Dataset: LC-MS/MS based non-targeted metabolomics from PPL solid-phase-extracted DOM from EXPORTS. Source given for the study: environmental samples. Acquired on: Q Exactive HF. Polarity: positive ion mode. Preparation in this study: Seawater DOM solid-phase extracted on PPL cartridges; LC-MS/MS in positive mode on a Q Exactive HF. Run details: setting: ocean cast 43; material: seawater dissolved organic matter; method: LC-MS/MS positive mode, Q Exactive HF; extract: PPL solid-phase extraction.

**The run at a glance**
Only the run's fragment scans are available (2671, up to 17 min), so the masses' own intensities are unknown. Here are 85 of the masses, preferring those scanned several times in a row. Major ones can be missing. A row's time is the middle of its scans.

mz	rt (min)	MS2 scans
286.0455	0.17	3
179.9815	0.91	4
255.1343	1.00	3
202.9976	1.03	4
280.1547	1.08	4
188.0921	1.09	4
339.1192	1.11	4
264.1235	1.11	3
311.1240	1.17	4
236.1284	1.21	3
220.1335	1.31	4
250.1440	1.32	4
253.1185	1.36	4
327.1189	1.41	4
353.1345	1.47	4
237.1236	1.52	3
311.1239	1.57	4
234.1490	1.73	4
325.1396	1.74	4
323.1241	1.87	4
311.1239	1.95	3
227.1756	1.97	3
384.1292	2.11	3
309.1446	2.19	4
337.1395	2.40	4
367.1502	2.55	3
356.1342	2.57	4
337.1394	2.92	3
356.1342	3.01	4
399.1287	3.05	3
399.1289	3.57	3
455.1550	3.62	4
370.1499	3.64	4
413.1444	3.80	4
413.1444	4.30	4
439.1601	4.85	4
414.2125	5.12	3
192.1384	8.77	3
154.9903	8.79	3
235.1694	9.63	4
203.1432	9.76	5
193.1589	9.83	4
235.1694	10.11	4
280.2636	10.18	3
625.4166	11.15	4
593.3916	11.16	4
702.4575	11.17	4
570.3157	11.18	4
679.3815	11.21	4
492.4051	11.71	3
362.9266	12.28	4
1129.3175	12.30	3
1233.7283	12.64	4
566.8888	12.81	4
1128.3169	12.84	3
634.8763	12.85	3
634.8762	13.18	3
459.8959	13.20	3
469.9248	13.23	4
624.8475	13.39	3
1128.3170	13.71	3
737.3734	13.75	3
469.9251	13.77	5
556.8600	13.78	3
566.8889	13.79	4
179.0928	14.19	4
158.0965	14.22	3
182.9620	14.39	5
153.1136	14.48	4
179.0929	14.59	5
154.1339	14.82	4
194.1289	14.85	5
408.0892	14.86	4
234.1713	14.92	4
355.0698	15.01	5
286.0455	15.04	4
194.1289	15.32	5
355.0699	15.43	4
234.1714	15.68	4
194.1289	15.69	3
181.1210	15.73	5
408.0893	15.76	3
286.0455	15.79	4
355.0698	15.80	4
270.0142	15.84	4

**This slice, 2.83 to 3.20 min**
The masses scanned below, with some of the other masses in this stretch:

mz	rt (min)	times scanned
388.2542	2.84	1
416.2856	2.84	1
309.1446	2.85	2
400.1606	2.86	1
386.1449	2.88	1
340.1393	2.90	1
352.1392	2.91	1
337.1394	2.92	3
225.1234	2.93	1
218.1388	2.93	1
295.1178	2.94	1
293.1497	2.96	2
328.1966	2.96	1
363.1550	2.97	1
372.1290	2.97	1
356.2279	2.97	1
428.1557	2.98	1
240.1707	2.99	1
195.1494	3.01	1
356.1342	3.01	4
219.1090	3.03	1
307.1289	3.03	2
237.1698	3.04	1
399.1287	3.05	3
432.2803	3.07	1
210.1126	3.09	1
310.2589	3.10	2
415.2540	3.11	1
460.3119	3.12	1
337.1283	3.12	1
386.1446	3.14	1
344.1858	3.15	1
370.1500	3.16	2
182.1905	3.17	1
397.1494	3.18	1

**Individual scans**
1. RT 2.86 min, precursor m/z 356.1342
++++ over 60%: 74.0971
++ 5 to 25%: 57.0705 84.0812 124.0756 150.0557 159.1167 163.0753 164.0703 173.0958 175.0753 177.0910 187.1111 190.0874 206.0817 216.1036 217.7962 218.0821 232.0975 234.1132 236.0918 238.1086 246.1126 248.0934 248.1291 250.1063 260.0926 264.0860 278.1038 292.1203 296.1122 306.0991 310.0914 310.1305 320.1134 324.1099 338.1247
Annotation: Ion C16H22NO8+, likely [M+H]+ of C16H21NO8; structure open.
Fragment ions: 57.0705 = C4H9+ | 74.0971 = C4H12N+ | 84.0812 = C5H10N+ | 124.0756 = C7H10NO+ | 150.0557 = C8H8NO2+ | 159.1167 = C12H15+ | 163.0753 = C10H11O2+ | 164.0703 = C9H10NO2+ | 173.0958 = C12H13O+ | 175.0753 = C11H11O2+ | 177.0910 = C11H13O2+ | 190.0874 = C11H12NO2+ | 206.0817 = C11H12NO3+ | 216.1036 = C13H14NO2+ | 218.0821 = C12H12NO3+ | 232.0975 = C13H14NO3+ | 234.1132 = C13H16NO3+ | 236.0918 = C12H14NO4+ | 238.1086 = C12H16NO4+ | 246.1126 = C14H16NO3+ | 248.0934 = C13H14NO4+ | 248.1291 = C14H18NO3+ | 260.0926 = C14H14NO4+ | 278.1038 = C14H16NO5+ (loss of C2H6O3) | 306.0991 = C15H16NO6+ | 310.1305 = C15H20NO6+ (loss of CH2O2) | 320.1134 = C16H18NO6+ (loss of 2 H2O) | 324.1099 = C15H18NO7+ (loss of CH4O) | 338.1247 = C16H20NO7+ (loss of H2O)

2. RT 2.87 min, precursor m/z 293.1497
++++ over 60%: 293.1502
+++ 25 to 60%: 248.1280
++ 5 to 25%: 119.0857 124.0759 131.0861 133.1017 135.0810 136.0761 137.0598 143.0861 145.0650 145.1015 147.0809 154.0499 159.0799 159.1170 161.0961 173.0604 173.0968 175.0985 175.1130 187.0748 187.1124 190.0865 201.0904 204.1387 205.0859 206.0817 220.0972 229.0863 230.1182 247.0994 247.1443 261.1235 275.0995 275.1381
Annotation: Composition C15H21N2O4+; not identified further. A better scan would help confirm this.
Fragment ions: 119.0857 = C9H11+ | 124.0759 = C7H10NO+ | 131.0861 = C10H11+ | 133.1017 = C10H13+ | 135.0810 = C9H11O+ | 136.0761 = C8H10NO+ | 137.0598 = C8H9O2+ | 143.0861 = C11H11+ | 145.0650 = C10H9O+ | 145.1015 = C11H13+ | 147.0809 = C10H11O+ | 154.0499 = C7H8NO3+ | 159.1170 = C12H15+ | 161.0961 = C11H13O+ | 173.0604 = C11H9O2+ | 173.0968 = C12H13O+ | 175.1130 = C12H15O+ | 187.1124 = C13H15O+ | 190.0865 = C11H12NO2+ | 204.1387 = C13H18NO+ (loss of C2H3NO3) | 205.0859 = C12H13O3+ (loss of C3H8N2O) | 206.0817 = C11H12NO3+ (loss of C4H9NO) | 220.0972 = C12H14NO3+ (loss of C3H7NO) | 229.0863 = C14H13O3+ | 230.1182 = C14H16NO2+ (loss of CH5NO2) | 247.1443 = C14H19N2O2+ (loss of CH2O2) | 248.1280 = C14H18NO3+ (loss of CH3NO) | 261.1235 = C14H17N2O3+ (loss of CH4O) | 293.1502 = C15H21N2O4+ precursor
Possible structures for C15H20N2O4 [M+H]+ (probability): Bripiodionen, CC(C)C1OC(=C2C(=O)C(CC(N)=O)N=C2O)C=CC1C: 15% | Epiderstatin, CC1CC(C)C(O)=NC1=CC(=O)CC1CC(=O)N=C(O)C1: 11% | CC1CC(C)C(O)=C(C(=N)CC2CC(=O)NC(=O)C2)C1=O: 3% | none of these: 71%

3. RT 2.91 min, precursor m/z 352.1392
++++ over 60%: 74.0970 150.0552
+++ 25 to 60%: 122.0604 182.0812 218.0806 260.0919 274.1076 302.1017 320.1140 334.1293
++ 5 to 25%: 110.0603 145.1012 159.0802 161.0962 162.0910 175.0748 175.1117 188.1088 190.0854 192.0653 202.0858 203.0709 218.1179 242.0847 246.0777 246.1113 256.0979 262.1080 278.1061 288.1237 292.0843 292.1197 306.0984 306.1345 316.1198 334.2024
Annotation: Ion C17H22NO7+, likely [M+H]+ of C17H21NO7; structure open.
Fragment ions: 74.0970 = C4H12N+ | 110.0603 = C6H8NO+ | 122.0604 = C7H8NO+ | 145.1012 = C11H13+ | 150.0552 = C8H8NO2+ | 159.0802 = C11H11O+ | 161.0962 = C11H13O+ | 162.0910 = C10H12NO+ | 175.1117 = C12H15O+ | 182.0812 = C9H12NO3+ | 192.0653 = C10H10NO3+ | 203.0709 = C12H11O3+ | 218.1179 = C13H16NO2+ | 246.0777 = C13H12NO4+ | 256.0979 = C15H14NO3+ | 260.0919 = C14H14NO4+ (loss of C3H8O3) | 262.1080 = C14H16NO4+ (loss of C3H6O3) | 274.1076 = C15H16NO4+ (loss of C2H6O3) | 288.1237 = C16H18NO4+ (loss of CH2O2 + H2O) | 292.1197 = C15H18NO5+ (loss of C2H4O2) | 306.0984 = C15H16NO6+ (loss of C2H6O) | 306.1345 = C16H20NO5+ (loss of CH2O2) | 316.1198 = C17H18NO5+ (loss of 2 H2O) | 320.1140 = C16H18NO6+ (loss of CH4O) | 334.1293 = C17H20NO6+ (loss of H2O)

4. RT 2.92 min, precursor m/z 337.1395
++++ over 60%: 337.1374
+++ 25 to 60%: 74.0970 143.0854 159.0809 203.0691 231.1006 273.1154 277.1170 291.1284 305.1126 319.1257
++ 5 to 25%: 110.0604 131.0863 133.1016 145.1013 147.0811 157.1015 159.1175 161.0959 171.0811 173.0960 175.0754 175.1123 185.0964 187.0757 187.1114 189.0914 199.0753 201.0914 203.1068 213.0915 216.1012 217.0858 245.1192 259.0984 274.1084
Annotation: Low-mass fragments fit 159.1175 C12H15+, 157.1015 C12H13+, 145.1013 C11H13+, 133.1016 C10H13+, 131.0863 C10H11+, 110.0604 C6H8NO+, 74.0970 C4H12N+.

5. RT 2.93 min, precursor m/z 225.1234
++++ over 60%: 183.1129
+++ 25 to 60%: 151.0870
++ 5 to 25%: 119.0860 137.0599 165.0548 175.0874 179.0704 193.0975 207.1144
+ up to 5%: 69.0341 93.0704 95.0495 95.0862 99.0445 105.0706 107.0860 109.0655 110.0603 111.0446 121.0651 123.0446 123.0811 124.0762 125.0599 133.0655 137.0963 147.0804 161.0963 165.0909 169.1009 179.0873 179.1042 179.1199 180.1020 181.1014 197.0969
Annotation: Ion C11H17N2O3+, likely [M+H]+ of C11H16N2O3; structure open.
Fragment ions: 119.0860 = C9H11+ | 137.0599 = C8H9O2+ (loss of C3H8N2O) | 151.0870 = C8H11N2O+ (loss of C3H6O2) | 165.0548 = C9H9O3+ (loss of C2H8N2) | 165.0909 = C10H13O2+ (loss of CH4N2O) | 175.0874 = C10H11N2O+ | 179.0704 = C10H11O3+ (loss of CH6N2) | 183.1129 = C9H15N2O2+ (loss of C2H2O) | 193.0975 = C10H13N2O2+ (loss of CH4O) | 207.1144 = C11H15N2O2+ (loss of H2O)

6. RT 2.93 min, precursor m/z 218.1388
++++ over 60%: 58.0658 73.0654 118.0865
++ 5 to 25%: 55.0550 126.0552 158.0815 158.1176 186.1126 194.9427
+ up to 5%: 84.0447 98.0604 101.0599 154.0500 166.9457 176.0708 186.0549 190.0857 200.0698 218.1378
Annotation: Composition C10H20NO4+; not identified further. Likely class: Carboxylic acids and derivatives.
Fragment ions: 55.0550 = C4H7+ | 58.0658 = C3H8N+ | 73.0654 = C4H9O+ | 101.0599 = C5H9O2+ | 118.0865 = C5H12NO2+ | 158.0815 = C7H12NO3+ (loss of C3H8O) | 158.1176 = C8H16NO2+ (loss of C2H4O2) | 186.1126 = C9H16NO3+ (loss of CH4O) | 218.1378 = C10H20NO4+ precursor

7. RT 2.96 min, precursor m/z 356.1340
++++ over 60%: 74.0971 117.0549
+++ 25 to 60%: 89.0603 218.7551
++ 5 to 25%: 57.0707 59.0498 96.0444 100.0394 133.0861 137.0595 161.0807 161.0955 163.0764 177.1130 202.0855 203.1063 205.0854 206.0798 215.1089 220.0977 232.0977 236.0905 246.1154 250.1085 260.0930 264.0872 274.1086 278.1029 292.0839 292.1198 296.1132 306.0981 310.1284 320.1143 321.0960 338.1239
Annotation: Ion C16H22NO8+, likely [M+H]+ of C16H21NO8; structure open.
Fragment ions: 57.0707 = C4H9+ | 59.0498 = C3H7O+ | 74.0971 = C4H12N+ | 89.0603 = C4H9O2+ | 96.0444 = C5H6NO+ | 100.0394 = C4H6NO2+ | 117.0549 = C5H9O3+ | 133.0861 = C6H13O3+ | 137.0595 = C8H9O2+ | 161.0807 = C7H13O4+ | 163.0764 = C10H11O2+ | 177.1130 = C8H17O4+ | 220.0977 = C12H14NO3+ | 232.0977 = C13H14NO3+ | 250.1085 = C13H16NO4+ | 260.0930 = C14H14NO4+ | 264.0872 = C13H14NO5+ (loss of C3H8O3) | 274.1086 = C15H16NO4+ | 278.1029 = C14H16NO5+ (loss of C2H6O3) | 292.1198 = C15H18NO5+ (loss of CH2O2 + H2O) | 296.1132 = C14H18NO6+ (loss of C2H4O2) | 306.0981 = C15H16NO6+ | 320.1143 = C16H18NO6+ (loss of 2 H2O) | 338.1239 = C16H20NO7+ (loss of H2O)

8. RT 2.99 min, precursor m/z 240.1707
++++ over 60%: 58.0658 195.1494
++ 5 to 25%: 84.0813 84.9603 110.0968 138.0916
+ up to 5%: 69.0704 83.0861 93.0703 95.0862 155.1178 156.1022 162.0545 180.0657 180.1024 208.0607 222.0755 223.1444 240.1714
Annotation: Composition C12H22N3O2+; not identified further.
Fragment ions: 58.0658 = C3H8N+ | 84.0813 = C5H10N+ | 110.0968 = C7H12N+ | 138.0916 = C8H12NO+ | 156.1022 = C8H14NO2+ (loss of C4H8N2) | 195.1494 = C11H19N2O+ (loss of CH3NO) | 240.1714 = C12H22N3O2+ precursor

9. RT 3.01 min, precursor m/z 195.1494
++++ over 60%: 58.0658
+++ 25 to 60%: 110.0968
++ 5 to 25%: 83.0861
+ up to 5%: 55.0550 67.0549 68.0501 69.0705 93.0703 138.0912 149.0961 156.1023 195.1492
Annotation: Composition C11H19N2O+; not identified further.
Fragment ions: 58.0658 = C3H8N+ | 83.0861 = C6H11+ | 93.0703 = C7H9+ | 110.0968 = C7H12N+ (loss of C4H7NO) | 195.1492 = C11H19N2O+ precursor

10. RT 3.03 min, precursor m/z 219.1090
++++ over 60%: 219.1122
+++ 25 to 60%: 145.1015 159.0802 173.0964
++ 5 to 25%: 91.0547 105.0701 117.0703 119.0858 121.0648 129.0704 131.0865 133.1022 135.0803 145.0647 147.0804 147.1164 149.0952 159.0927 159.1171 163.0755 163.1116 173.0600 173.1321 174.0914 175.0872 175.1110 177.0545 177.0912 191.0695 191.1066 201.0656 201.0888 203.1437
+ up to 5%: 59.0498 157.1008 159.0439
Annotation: Low-mass fragments fit 159.1171 C12H15+, 145.1015 C11H13+, 121.0648 C8H9O+, 119.0858 C9H11+, 105.0701 C8H9+, 91.0547 C7H7+.

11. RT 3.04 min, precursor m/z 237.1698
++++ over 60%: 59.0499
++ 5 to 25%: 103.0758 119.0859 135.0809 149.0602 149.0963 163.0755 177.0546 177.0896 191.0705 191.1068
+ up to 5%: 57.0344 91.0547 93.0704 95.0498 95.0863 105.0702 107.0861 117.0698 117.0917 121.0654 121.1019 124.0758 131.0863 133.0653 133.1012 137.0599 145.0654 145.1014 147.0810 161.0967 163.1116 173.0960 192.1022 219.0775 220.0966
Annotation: Ion C11H25O5+, likely [M+H]+ of C11H24O5; structure open. Likely class: Organooxygen compounds.
Fragment ions: 57.0344 = C3H5O+ | 59.0499 = C3H7O+ | 93.0704 = C7H9+ | 103.0758 = C5H11O2+ | 105.0702 = C8H9+ | 107.0861 = C8H11+ | 119.0859 = C9H11+ | 121.1019 = C9H13+ | 135.0809 = C9H11O+ | 149.0963 = C10H13O+

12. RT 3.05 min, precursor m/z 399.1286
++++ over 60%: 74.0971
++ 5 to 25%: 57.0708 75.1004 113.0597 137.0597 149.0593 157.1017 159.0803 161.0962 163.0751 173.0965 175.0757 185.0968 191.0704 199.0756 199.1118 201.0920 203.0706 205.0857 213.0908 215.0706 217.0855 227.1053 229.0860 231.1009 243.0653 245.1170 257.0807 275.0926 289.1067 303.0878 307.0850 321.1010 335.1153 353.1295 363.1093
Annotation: Ion formula probably C18H23O10+. Some main peaks are unassigned, so the spectrum may be mixed.

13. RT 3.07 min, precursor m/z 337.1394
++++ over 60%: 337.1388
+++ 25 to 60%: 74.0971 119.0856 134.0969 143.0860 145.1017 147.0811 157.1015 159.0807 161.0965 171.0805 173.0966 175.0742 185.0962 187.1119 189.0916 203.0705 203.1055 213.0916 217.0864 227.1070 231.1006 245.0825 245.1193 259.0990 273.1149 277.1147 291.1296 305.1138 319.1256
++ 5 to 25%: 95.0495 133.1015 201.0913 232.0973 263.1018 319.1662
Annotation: Ion formula probably C16H21N2O6+. The call may need more than this one scan.
Fragment ions: 74.0971 = C4H12N+ | 95.0495 = C6H7O+ | 119.0856 = C9H11+ | 133.1015 = C10H13+ | 134.0969 = C9H12N+ | 143.0860 = C11H11+ | 145.1017 = C11H13+ | 147.0811 = C10H11O+ | 157.1015 = C12H13+ | 159.0807 = C11H11O+ | 161.0965 = C11H13O+ | 171.0805 = C12H11O+ | 173.0966 = C12H13O+ | 185.0962 = C13H13O+ | 187.1119 = C13H15O+ | 189.0916 = C12H13O2+ | 201.0913 = C13H13O2+ | 203.0705 = C12H11O3+ | 213.0916 = C14H13O2+ | 217.0864 = C13H13O3+ | 227.1070 = C15H15O2+ | 232.0973 = C13H14NO3+ | 245.0825 = C14H13O4+ (loss of C2H8N2O2) | 305.1138 = C15H17N2O5+ (loss of CH4O) | 337.1388 = C16H21N2O6+ precursor

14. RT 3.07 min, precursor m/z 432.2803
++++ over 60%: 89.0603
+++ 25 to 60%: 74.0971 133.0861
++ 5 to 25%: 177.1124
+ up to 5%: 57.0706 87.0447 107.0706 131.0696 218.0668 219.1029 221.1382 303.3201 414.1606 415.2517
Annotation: Composition C18H42NO10+; not identified further. Likely class: Organooxygen compounds.
Fragment ions: 87.0447 = C4H7O2+ | 89.0603 = C4H9O2+ | 133.0861 = C6H13O3+ | 177.1124 = C8H17O4+

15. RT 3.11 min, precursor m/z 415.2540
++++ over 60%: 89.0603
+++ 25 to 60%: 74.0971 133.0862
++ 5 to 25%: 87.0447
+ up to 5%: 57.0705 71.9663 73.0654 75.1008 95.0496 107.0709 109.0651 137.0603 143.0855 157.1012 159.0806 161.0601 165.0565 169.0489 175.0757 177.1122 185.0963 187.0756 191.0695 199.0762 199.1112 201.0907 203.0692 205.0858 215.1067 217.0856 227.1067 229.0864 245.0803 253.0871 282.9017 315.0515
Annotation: [M+H]+ of C18H38O10; best candidate, uncertain: Nonaethylene glycol, OCCOCCOCCOCCOCCOCCOCCOCCOCCO.
Fragment ions: 87.0447 = C4H7O2+ | 89.0603 = C4H9O2+ | 133.0862 = C6H13O3+ | 177.1122 = C8H17O4+
Possible structures for C18H38O10 [M+H]+ (probability): Nonaethylene glycol, OCCOCCOCCOCCOCCOCCOCCOCCOCCO: 60% | none of these: 40%

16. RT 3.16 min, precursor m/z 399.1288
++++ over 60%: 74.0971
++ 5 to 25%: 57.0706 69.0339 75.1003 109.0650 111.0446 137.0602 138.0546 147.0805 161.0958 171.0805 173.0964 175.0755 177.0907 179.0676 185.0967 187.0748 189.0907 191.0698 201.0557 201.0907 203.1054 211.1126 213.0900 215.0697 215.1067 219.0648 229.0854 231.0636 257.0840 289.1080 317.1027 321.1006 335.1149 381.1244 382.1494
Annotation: Ion formula probably C18H23O10+. A better scan would help confirm this. Some main peaks are unassigned, so the spectrum may be mixed.

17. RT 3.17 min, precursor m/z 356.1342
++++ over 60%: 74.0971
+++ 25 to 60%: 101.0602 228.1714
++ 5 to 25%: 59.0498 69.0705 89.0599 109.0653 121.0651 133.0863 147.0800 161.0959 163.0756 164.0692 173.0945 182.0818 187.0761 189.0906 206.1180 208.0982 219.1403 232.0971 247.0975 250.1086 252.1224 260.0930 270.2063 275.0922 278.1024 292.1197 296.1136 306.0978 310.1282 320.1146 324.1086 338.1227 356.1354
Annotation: Ion C16H22NO8+, likely [M+H]+ of C16H21NO8; structure open.
Fragment ions: 59.0498 = C3H7O+ | 69.0705 = C5H9+ | 74.0971 = C4H12N+ | 89.0599 = C4H9O2+ | 101.0602 = C5H9O2+ | 109.0653 = C7H9O+ | 121.0651 = C8H9O+ | 133.0863 = C6H13O3+ | 147.0800 = C10H11O+ | 161.0959 = C11H13O+ | 163.0756 = C10H11O2+ | 182.0818 = C9H12NO3+ | 187.0761 = C12H11O2+ | 206.1180 = C12H16NO2+ | 208.0982 = C11H14NO3+ | 232.0971 = C13H14NO3+ | 247.0975 = C14H15O4+ | 250.1086 = C13H16NO4+ | 260.0930 = C14H14NO4+ | 275.0922 = C15H15O5+ | 278.1024 = C14H16NO5+ (loss of C2H6O3) | 292.1197 = C15H18NO5+ (loss of CH2O2 + H2O) | 296.1136 = C14H18NO6+ (loss of C2H4O2) | 306.0978 = C15H16NO6+ | 320.1146 = C16H18NO6+ (loss of 2 H2O) | 324.1086 = C15H18NO7+ (loss of CH4O) | 356.1354 = C16H22NO8+ precursor

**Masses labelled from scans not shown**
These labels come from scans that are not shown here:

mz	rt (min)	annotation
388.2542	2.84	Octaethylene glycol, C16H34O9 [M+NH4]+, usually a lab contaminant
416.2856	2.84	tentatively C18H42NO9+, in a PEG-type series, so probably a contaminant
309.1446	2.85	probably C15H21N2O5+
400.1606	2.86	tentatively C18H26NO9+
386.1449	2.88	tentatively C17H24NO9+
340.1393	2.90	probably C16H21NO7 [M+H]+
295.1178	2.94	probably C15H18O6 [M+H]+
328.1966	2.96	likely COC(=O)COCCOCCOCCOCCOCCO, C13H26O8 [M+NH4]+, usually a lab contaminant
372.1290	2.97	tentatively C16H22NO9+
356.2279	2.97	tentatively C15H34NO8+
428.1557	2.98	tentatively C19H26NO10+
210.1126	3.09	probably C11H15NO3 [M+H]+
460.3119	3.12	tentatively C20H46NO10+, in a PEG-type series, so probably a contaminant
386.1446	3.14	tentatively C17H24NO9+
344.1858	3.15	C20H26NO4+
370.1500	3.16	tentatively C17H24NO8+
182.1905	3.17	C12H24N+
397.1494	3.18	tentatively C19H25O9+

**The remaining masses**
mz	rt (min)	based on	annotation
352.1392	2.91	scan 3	probably C17H21NO7 [M+H]+
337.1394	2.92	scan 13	tentatively C16H21N2O6+
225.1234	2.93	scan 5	probably C11H16N2O3 [M+H]+
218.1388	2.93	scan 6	C10H20NO4+
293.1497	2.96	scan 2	probably C15H21N2O4+
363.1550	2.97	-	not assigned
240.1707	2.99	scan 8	C12H22N3O2+
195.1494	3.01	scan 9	C11H19N2O+
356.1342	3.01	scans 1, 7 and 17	probably C16H21NO8 [M+H]+
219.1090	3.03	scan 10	not assigned
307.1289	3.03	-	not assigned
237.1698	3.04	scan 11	probably C11H24O5 [M+H]+
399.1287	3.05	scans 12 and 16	tentatively C18H23O10+ (the spectrum may be mixed)
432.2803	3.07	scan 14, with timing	probably [M+NH4]+ of the molecule that gives 415.2540 (tentatively Nonaethylene glycol), usually a lab contaminant
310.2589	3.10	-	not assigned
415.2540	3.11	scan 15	tentatively Nonaethylene glycol, C18H38O10 [M+H]+, usually a lab contaminant
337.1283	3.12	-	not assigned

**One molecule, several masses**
- At 3.11 min, 2 masses probably come from one molecule, tentatively Nonaethylene glycol (C18H38O10), usually a lab contaminant: 415.2540 [M+H]+ and 432.2803 [M+NH4]+.